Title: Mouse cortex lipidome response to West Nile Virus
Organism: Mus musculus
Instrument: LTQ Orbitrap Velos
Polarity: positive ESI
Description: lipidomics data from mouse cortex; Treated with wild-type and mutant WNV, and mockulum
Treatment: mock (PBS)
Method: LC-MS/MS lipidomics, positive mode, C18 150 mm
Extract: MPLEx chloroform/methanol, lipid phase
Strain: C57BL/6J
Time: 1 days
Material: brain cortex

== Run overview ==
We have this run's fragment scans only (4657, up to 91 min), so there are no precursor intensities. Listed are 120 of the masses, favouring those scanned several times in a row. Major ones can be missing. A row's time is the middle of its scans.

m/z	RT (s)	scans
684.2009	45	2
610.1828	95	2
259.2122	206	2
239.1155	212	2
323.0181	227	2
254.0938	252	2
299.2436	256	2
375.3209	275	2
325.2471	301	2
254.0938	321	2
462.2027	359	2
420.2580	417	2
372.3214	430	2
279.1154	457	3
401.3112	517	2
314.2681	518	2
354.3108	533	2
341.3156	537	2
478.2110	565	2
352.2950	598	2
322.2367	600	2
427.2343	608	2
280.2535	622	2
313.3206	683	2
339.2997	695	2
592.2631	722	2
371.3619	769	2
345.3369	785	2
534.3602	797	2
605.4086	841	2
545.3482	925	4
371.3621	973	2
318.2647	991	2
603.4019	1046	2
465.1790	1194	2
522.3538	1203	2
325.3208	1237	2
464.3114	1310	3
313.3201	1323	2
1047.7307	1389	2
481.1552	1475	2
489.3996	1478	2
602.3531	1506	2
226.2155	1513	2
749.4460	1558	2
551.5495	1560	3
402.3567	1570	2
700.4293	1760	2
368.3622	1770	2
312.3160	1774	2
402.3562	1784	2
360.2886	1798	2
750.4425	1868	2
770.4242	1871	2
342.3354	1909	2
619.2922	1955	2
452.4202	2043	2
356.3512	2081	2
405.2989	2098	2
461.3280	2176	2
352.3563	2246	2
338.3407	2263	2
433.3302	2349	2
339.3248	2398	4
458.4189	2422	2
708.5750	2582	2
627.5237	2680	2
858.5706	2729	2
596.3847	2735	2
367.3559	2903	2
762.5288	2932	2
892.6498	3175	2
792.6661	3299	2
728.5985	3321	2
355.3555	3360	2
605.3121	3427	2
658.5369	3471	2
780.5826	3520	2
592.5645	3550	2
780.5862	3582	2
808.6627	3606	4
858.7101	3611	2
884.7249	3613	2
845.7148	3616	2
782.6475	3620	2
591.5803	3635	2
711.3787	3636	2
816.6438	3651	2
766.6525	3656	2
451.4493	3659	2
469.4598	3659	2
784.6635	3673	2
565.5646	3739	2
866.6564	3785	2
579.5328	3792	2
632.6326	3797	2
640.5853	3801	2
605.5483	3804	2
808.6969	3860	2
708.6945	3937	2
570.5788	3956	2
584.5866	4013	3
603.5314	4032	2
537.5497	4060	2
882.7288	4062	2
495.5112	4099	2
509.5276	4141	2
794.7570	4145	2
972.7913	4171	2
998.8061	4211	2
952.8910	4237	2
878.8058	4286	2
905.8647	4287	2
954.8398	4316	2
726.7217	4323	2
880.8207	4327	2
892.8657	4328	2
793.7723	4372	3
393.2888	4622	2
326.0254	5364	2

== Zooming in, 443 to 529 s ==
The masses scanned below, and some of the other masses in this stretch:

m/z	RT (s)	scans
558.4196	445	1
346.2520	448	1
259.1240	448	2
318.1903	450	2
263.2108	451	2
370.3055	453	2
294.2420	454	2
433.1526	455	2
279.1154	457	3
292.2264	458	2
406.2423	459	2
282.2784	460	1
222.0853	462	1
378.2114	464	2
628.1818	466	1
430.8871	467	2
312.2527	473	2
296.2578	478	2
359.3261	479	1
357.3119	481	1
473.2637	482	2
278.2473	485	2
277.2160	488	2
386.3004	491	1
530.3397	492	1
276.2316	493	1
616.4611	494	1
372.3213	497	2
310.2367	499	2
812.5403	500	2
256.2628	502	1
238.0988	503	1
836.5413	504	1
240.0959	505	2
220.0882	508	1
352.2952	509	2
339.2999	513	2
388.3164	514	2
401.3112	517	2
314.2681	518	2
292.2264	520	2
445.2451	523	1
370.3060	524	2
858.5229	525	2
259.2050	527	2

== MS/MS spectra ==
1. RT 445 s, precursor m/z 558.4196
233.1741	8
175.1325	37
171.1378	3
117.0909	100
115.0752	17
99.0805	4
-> [M+NH4]+ of C27H56O10; best candidate, uncertain: PPG (9), CC(O)COC(C)COC(C)COC(C)COC(C)COC(C)COC(C)COC(C)COC(C)CO.
Peak formulas, by exact mass: m/z 99.0805 C6H11O+; m/z 115.0752 C6H11O2+; m/z 117.0909 C6H13O2+; m/z 175.1325 C9H19O3+; m/z 233.1741 C12H25O4+
Possible structures for C27H56O10 [M+NH4]+ (probability): PPG (9), CC(O)COC(C)COC(C)COC(C)COC(C)COC(C)COC(C)COC(C)COC(C)CO (0.66); something else (0.34)

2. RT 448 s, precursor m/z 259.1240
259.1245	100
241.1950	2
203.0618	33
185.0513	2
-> Mass differences fit C4H8 to 203.0618. Candidate ion formulas, none certain: C17H20Cl+, score 0.85. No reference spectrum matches.

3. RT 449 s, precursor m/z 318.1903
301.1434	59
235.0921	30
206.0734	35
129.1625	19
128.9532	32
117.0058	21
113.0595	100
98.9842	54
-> Best ion formula, uncertain: C15H28NO6+. A better scan would help confirm this.

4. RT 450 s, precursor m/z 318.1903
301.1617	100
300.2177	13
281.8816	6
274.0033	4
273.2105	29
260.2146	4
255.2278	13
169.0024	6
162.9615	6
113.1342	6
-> Best ion formula, uncertain: C15H28NO6+. A better scan would help confirm this.

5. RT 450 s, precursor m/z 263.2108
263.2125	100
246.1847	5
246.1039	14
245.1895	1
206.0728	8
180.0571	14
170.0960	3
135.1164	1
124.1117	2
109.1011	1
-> Mass differences fit NH3 to 246.1847. Low-mass fragments fit 135.1164 C10H15+, 124.1117 C8H14N+, 109.1011 C8H13+. Formula: undetermined. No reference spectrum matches.

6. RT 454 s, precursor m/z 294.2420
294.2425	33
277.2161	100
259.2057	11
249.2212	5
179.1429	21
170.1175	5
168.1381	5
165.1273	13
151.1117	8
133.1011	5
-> Ion formula C18H32NO2+; adduct and structure open.
Peak formulas, by exact mass: m/z 133.1011 C10H13+; m/z 151.1117 C10H15O+; m/z 165.1273 C11H17O+; m/z 168.1381 C10H18NO+; m/z 170.1175 C9H16NO2+; m/z 179.1429 C12H19O+; m/z 249.2212 C17H29O+ (loss of CH3NO); m/z 259.2057 C18H27O+ (loss of H2O + NH3); m/z 277.2161 C18H29O2+ (loss of NH3); m/z 294.2425 C18H32NO2+ (precursor)

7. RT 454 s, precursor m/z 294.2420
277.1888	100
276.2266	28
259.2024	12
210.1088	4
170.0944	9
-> Ion formula C18H32NO2+; adduct and structure open. A better scan would help confirm this. Much of the strong signal is not assigned to this ion.

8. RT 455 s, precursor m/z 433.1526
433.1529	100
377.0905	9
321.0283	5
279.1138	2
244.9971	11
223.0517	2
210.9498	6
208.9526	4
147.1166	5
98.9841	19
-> Mass differences fit C4H8 to 377.0905. Low-mass fragments fit 147.1166 C11H15+. Formula: undetermined. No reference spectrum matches.

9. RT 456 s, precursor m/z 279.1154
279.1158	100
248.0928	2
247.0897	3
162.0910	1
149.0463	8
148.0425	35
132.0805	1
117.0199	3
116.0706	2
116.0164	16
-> Candidate ion formulas, none certain: C14H19N2O2S+, score 0.90. The first would be C14H18N2O2S as [M+H]+. Under C14H19N2O2S+: assigned product ions: 247.0897 C13H15N2OS+, 148.0425 C5H10NO2S+, 116.0706 C5H10NO2+, 116.0164 C4H6NOS+. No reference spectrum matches.

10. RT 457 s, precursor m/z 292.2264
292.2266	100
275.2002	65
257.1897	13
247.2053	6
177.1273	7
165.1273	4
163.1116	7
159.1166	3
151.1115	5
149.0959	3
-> Ion formula C18H30NO2+; adduct and structure open.
Peak formulas, by exact mass: m/z 149.0959 C10H13O+; m/z 151.1115 C10H15O+; m/z 159.1166 C12H15+; m/z 163.1116 C11H15O+; m/z 165.1273 C11H17O+; m/z 177.1273 C12H17O+; m/z 247.2053 C17H27O+ (loss of CH3NO); m/z 257.1897 C18H25O+ (loss of H2O + NH3); m/z 275.2002 C18H27O2+ (loss of NH3); m/z 292.2266 C18H30NO2+ (precursor)

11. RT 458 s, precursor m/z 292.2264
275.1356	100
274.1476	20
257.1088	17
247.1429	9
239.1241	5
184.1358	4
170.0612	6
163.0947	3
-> Ion formula C18H30NO2+; adduct and structure open. A better scan would help confirm this. Much of the strong signal is not assigned to this ion.

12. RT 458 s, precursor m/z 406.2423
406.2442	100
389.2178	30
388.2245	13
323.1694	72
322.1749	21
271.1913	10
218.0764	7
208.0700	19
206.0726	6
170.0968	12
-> Mass differences fit NH3 to 389.2178. Low-mass fragments fit 170.0968 C12H12N+. Formula: undetermined. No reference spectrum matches.

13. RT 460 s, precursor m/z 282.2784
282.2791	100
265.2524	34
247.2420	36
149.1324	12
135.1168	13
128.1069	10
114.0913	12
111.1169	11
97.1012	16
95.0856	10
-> Tentatively the lipid FA 18:1 amide (C18H35NO, [M+H]+).
Peak formulas, by exact mass: m/z 95.0856 C7H11+; m/z 97.1012 C7H13+; m/z 111.1169 C8H15+; m/z 114.0913 C6H12NO+; m/z 128.1069 C7H14NO+; m/z 135.1168 C10H15+; m/z 149.1324 C11H17+; m/z 247.2420 C18H31+ (loss of H2O + NH3); m/z 265.2524 C18H33O+ (loss of NH3); m/z 282.2791 C18H36NO+ (precursor)

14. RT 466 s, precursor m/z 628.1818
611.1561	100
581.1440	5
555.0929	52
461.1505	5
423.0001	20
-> Mass differences fit NH3 to 611.1561. Formula: undetermined. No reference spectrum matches.

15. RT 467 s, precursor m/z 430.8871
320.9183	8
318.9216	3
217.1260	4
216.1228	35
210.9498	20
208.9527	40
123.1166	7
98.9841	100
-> Reads as inorganic or metal-containing ion.

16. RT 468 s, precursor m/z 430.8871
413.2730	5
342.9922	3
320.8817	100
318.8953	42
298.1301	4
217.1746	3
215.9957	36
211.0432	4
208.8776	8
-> Reads as inorganic or metal-containing ion. A better scan would help confirm this.

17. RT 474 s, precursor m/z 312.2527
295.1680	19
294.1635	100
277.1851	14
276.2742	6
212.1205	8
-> Ion formula C18H34NO3+; adduct and structure open. A better scan would help confirm this. Much of the strong signal is not assigned to this ion.

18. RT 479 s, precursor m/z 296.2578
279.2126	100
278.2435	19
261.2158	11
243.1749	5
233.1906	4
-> Ion formula C18H34NO2+; adduct and structure open. A better scan would help confirm this. Much of the strong signal is not assigned to this ion.

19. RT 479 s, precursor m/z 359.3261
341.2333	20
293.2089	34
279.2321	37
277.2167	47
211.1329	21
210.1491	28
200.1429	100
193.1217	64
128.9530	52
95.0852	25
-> Low-mass fragments fit 95.0852 C7H11+. Formula: undetermined. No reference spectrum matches.

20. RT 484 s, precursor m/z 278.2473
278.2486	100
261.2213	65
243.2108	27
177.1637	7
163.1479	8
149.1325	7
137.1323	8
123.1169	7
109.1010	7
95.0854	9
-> Ion formula C18H32NO+; adduct and structure open.
Peak formulas, by exact mass: m/z 95.0854 C7H11+; m/z 109.1010 C8H13+; m/z 123.1169 C9H15+; m/z 137.1323 C10H17+; m/z 149.1325 C11H17+; m/z 163.1479 C12H19+; m/z 177.1637 C13H21+; m/z 243.2108 C18H27+ (loss of H2O + NH3); m/z 261.2213 C18H29O+ (loss of NH3); m/z 278.2486 C18H32NO+ (precursor)

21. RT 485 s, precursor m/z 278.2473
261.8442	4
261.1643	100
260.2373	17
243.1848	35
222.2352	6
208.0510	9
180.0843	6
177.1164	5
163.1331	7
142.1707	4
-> Best ion formula, uncertain: C18H32NO+. Much of the strong signal is not assigned to this ion.

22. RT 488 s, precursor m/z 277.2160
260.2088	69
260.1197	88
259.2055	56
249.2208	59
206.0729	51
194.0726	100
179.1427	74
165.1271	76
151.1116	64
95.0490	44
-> Mass differences fit H2O to 259.2055, CO to 249.2208. Low-mass fragments fit 165.1271 C11H17O+, 151.1116 C10H15O+, 95.0490 C6H7O+. Formula: undetermined. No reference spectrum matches.

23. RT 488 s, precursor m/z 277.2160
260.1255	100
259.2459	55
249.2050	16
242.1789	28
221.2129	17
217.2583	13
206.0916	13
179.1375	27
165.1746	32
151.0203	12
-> Best ion formula, uncertain: C18H29O2+. A better scan would help confirm this. Much of the strong signal is not assigned to this ion.

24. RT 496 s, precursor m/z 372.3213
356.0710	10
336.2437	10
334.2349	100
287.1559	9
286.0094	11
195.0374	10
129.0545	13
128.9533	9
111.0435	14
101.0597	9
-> Low-mass fragments fit 129.0545 C6H9O3+, 101.0597 C5H9O2+. Formula: undetermined. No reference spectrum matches.

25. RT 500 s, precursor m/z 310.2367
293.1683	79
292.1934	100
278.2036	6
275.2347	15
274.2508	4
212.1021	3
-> Best ion formula, uncertain: C18H32NO3+. This ion alone may not settle the call. Much of the strong signal is not assigned to this ion.

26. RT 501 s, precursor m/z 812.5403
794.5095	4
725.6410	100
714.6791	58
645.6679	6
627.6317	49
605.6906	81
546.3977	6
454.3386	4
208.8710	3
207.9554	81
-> Best ion formula, uncertain: C44H79NO10P+. Much of the strong signal is not assigned to this ion.

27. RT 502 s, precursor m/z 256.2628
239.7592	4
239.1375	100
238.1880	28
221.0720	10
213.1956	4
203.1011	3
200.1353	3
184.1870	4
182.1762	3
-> Best ion formula, uncertain: C16H34NO+. Much of the strong signal is not assigned to this ion.

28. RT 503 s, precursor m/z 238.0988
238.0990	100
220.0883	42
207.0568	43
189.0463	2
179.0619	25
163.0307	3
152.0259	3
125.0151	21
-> Level 2: Ketamine | C13H16ClNO | [M+H]+ | CNC1(c2ccccc2Cl)CCCCC1=O.
Peak formulas, by exact mass: m/z 125.0151 C7H6Cl+ chlorobenzyl; m/z 152.0259 C8H7ClN+ (loss of C5H10O); m/z 163.0307 C10H8Cl+ (loss of C3H9NO); m/z 179.0619 C11H12Cl+ (loss of C2H5NO); m/z 189.0463 C12H10Cl+; m/z 207.0568 C12H12ClO+ (loss of CH5N); m/z 220.0883 C13H15ClN+ (loss of H2O); m/z 238.0990 C13H17ClNO+ (precursor)

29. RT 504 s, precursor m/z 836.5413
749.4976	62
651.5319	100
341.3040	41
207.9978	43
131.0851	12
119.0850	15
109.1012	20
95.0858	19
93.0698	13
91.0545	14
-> PS 40:6, C46H78NO10P, [M+H]+; phosphatidylserine by its class-specific fragments. Sum composition; the individual chains are not resolved.
Peak formulas, by exact mass: m/z 91.0545 C7H7+; m/z 93.0698 C7H9+; m/z 95.0858 C7H11+; m/z 109.1012 C8H13+; m/z 119.0850 C9H11+; m/z 131.0851 C10H11+; m/z 341.3040 C21H41O3+

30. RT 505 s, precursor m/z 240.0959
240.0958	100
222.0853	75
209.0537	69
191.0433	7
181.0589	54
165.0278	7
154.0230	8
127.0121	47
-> Mass differences fit H2O to 222.0853, CH5N to 209.0537. Formula: undetermined. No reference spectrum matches.

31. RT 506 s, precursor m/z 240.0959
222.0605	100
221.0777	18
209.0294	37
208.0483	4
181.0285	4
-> Best ion formula, uncertain: C13H17ClNO+. What was isolated is the M+2 isotope of that ion.

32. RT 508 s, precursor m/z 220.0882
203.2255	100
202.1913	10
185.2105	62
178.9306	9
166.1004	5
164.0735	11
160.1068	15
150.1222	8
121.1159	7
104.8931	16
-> Best ion formula, uncertain: C13H15ClN+. This ion alone may not settle the call. Much of the strong signal is not assigned to this ion.

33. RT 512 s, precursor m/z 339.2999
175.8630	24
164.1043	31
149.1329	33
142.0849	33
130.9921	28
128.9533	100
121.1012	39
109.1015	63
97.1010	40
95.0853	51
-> Best ion formula, uncertain: C20H39N2O2+. A better scan would help confirm this.

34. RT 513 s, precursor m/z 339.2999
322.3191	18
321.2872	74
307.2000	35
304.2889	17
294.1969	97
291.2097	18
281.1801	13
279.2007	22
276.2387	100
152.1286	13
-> Best ion formula, uncertain: C20H39N2O2+. A better scan would help confirm this. Much of the strong signal is not assigned to this ion.

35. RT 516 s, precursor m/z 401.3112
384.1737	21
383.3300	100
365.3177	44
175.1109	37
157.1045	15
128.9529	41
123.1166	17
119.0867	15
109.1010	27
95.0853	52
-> Low-mass fragments fit 123.1166 C9H15+, 109.1010 C8H13+, 95.0853 C7H11+. Formula: undetermined. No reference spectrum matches.

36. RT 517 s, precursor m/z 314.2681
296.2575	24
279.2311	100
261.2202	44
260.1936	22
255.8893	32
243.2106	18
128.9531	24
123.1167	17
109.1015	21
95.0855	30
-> Ion formula C18H36NO3+; adduct and structure open.
Peak formulas, by exact mass: m/z 95.0855 C7H11+; m/z 109.1015 C8H13+; m/z 123.1167 C9H15+; m/z 243.2106 C18H27+; m/z 261.2202 C18H29O+ (loss of 2 H2O + NH3); m/z 279.2311 C18H31O2+ (loss of H2O + NH3); m/z 296.2575 C18H34NO2+ (loss of H2O)

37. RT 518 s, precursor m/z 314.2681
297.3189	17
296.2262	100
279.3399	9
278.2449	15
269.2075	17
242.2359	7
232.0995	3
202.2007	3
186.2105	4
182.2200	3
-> Best ion formula, uncertain: C18H36NO3+. Much of the strong signal is not assigned to this ion.

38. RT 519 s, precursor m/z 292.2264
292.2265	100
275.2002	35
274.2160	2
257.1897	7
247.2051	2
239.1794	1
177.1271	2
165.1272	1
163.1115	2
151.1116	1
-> Ion formula C18H30NO2+; adduct and structure open.
Peak formulas, by exact mass: m/z 163.1115 C11H15O+; m/z 177.1271 C12H17O+; m/z 247.2051 C17H27O+ (loss of CH3NO); m/z 257.1897 C18H25O+ (loss of H2O + NH3); m/z 274.2160 C18H28NO+ (loss of H2O); m/z 275.2002 C18H27O2+ (loss of NH3); m/z 292.2265 C18H30NO2+ (precursor)

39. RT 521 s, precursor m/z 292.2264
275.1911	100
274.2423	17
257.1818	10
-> Ion formula C18H30NO2+; adduct and structure open. A better scan would help confirm this. Much of the strong signal is not assigned to this ion.

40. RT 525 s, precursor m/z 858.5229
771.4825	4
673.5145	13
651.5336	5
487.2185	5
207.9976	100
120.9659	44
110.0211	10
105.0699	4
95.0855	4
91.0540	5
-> Probably PS 40:6, C46H78NO10P, as [M+Na]+. This ion alone may not settle the call.
Peak formulas, by exact mass: m/z 91.0540 C7H7+; m/z 95.0855 C7H11+; m/z 110.0211 C3H5NNaO2+; m/z 207.9976 C3H8NNaO6P+

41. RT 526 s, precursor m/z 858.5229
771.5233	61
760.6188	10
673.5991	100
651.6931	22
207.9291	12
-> Ion formula C46H78NNaO10P+; adduct and structure open. A better scan would help confirm this. Much of the strong signal is not assigned to this ion.

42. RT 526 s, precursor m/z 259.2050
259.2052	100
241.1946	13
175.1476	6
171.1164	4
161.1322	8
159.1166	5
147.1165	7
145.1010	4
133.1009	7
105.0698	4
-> Ion formula C18H27O+; adduct and structure open.
Peak formulas, by exact mass: m/z 105.0698 C8H9+; m/z 133.1009 C10H13+; m/z 145.1010 C11H13+; m/z 147.1165 C11H15+; m/z 159.1166 C12H15+; m/z 161.1322 C12H17+ (loss of C6H10O); m/z 171.1164 C13H15+ (loss of C5H12O); m/z 175.1476 C13H19+ (loss of C5H8O); m/z 241.1946 C18H25+ (loss of H2O); m/z 259.2052 C18H27O+ (precursor)

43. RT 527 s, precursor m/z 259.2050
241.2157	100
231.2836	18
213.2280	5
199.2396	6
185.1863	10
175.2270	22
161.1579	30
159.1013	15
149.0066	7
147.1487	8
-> Ion formula C18H27O+; adduct and structure open. A better scan would help confirm this. Much of the strong signal is not assigned to this ion.

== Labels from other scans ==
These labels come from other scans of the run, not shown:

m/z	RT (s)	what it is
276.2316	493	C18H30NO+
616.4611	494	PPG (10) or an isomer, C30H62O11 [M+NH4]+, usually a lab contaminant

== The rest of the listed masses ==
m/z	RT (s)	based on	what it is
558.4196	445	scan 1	tentatively PPG (9), C27H56O10 [M+NH4]+, usually a lab contaminant
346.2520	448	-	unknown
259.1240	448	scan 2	unknown
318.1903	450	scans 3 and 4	tentatively C15H28NO6+
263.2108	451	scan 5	unknown
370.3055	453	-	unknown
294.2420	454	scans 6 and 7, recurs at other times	C18H32NO2+ (perhaps background, or a peak's tail)
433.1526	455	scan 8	unknown
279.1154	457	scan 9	unknown
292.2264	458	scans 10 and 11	C18H30NO2+
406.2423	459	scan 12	unknown
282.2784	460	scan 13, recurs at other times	tentatively FA 18:1 amide, C18H35NO [M+H]+, usually a lab contaminant (perhaps background, or a peak's tail)
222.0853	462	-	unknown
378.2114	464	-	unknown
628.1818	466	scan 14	unknown
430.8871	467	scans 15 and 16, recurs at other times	probably an inorganic or metal-containing ion (perhaps background, or a peak's tail)
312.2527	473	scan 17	probably C18H34NO3+ (the spectrum may be mixed)
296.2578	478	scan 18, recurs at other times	probably C18H34NO2+ (the spectrum may be mixed) (perhaps background, or a peak's tail)
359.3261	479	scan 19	unknown
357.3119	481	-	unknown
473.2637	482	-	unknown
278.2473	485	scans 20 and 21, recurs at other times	C18H32NO+ (perhaps background, or a peak's tail)
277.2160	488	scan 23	tentatively C18H29O2+ (the spectrum may be mixed)
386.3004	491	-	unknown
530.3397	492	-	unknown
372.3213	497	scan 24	unknown
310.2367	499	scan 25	tentatively C18H32NO3+ (the spectrum may be mixed)
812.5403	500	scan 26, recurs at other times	tentatively C44H79NO10P+ (the spectrum may be mixed) (perhaps background, or a peak's tail)
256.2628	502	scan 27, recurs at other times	tentatively C16H34NO+ (the spectrum may be mixed) (perhaps background, or a peak's tail)
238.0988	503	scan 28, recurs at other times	putatively Ketamine, C13H16ClNO [M+H]+ (perhaps background, or a peak's tail)
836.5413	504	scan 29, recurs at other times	PS 40:6, C46H78NO10P [M+H]+ (perhaps background, or a peak's tail)
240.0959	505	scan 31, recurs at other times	perhaps an isotope peak of C13H17ClNO+ (perhaps background, or a peak's tail)
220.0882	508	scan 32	tentatively C13H15ClN+ (the spectrum may be mixed)
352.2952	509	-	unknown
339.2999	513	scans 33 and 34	tentatively C20H39N2O2+
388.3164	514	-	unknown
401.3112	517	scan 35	unknown
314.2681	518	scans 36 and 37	C18H36NO3+
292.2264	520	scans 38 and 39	C18H30NO2+
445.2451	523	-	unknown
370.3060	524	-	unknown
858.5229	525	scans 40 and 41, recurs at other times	likely PS 40:6, C46H78NO10P [M+Na]+ (perhaps background, or a peak's tail)
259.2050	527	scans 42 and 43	C18H27O+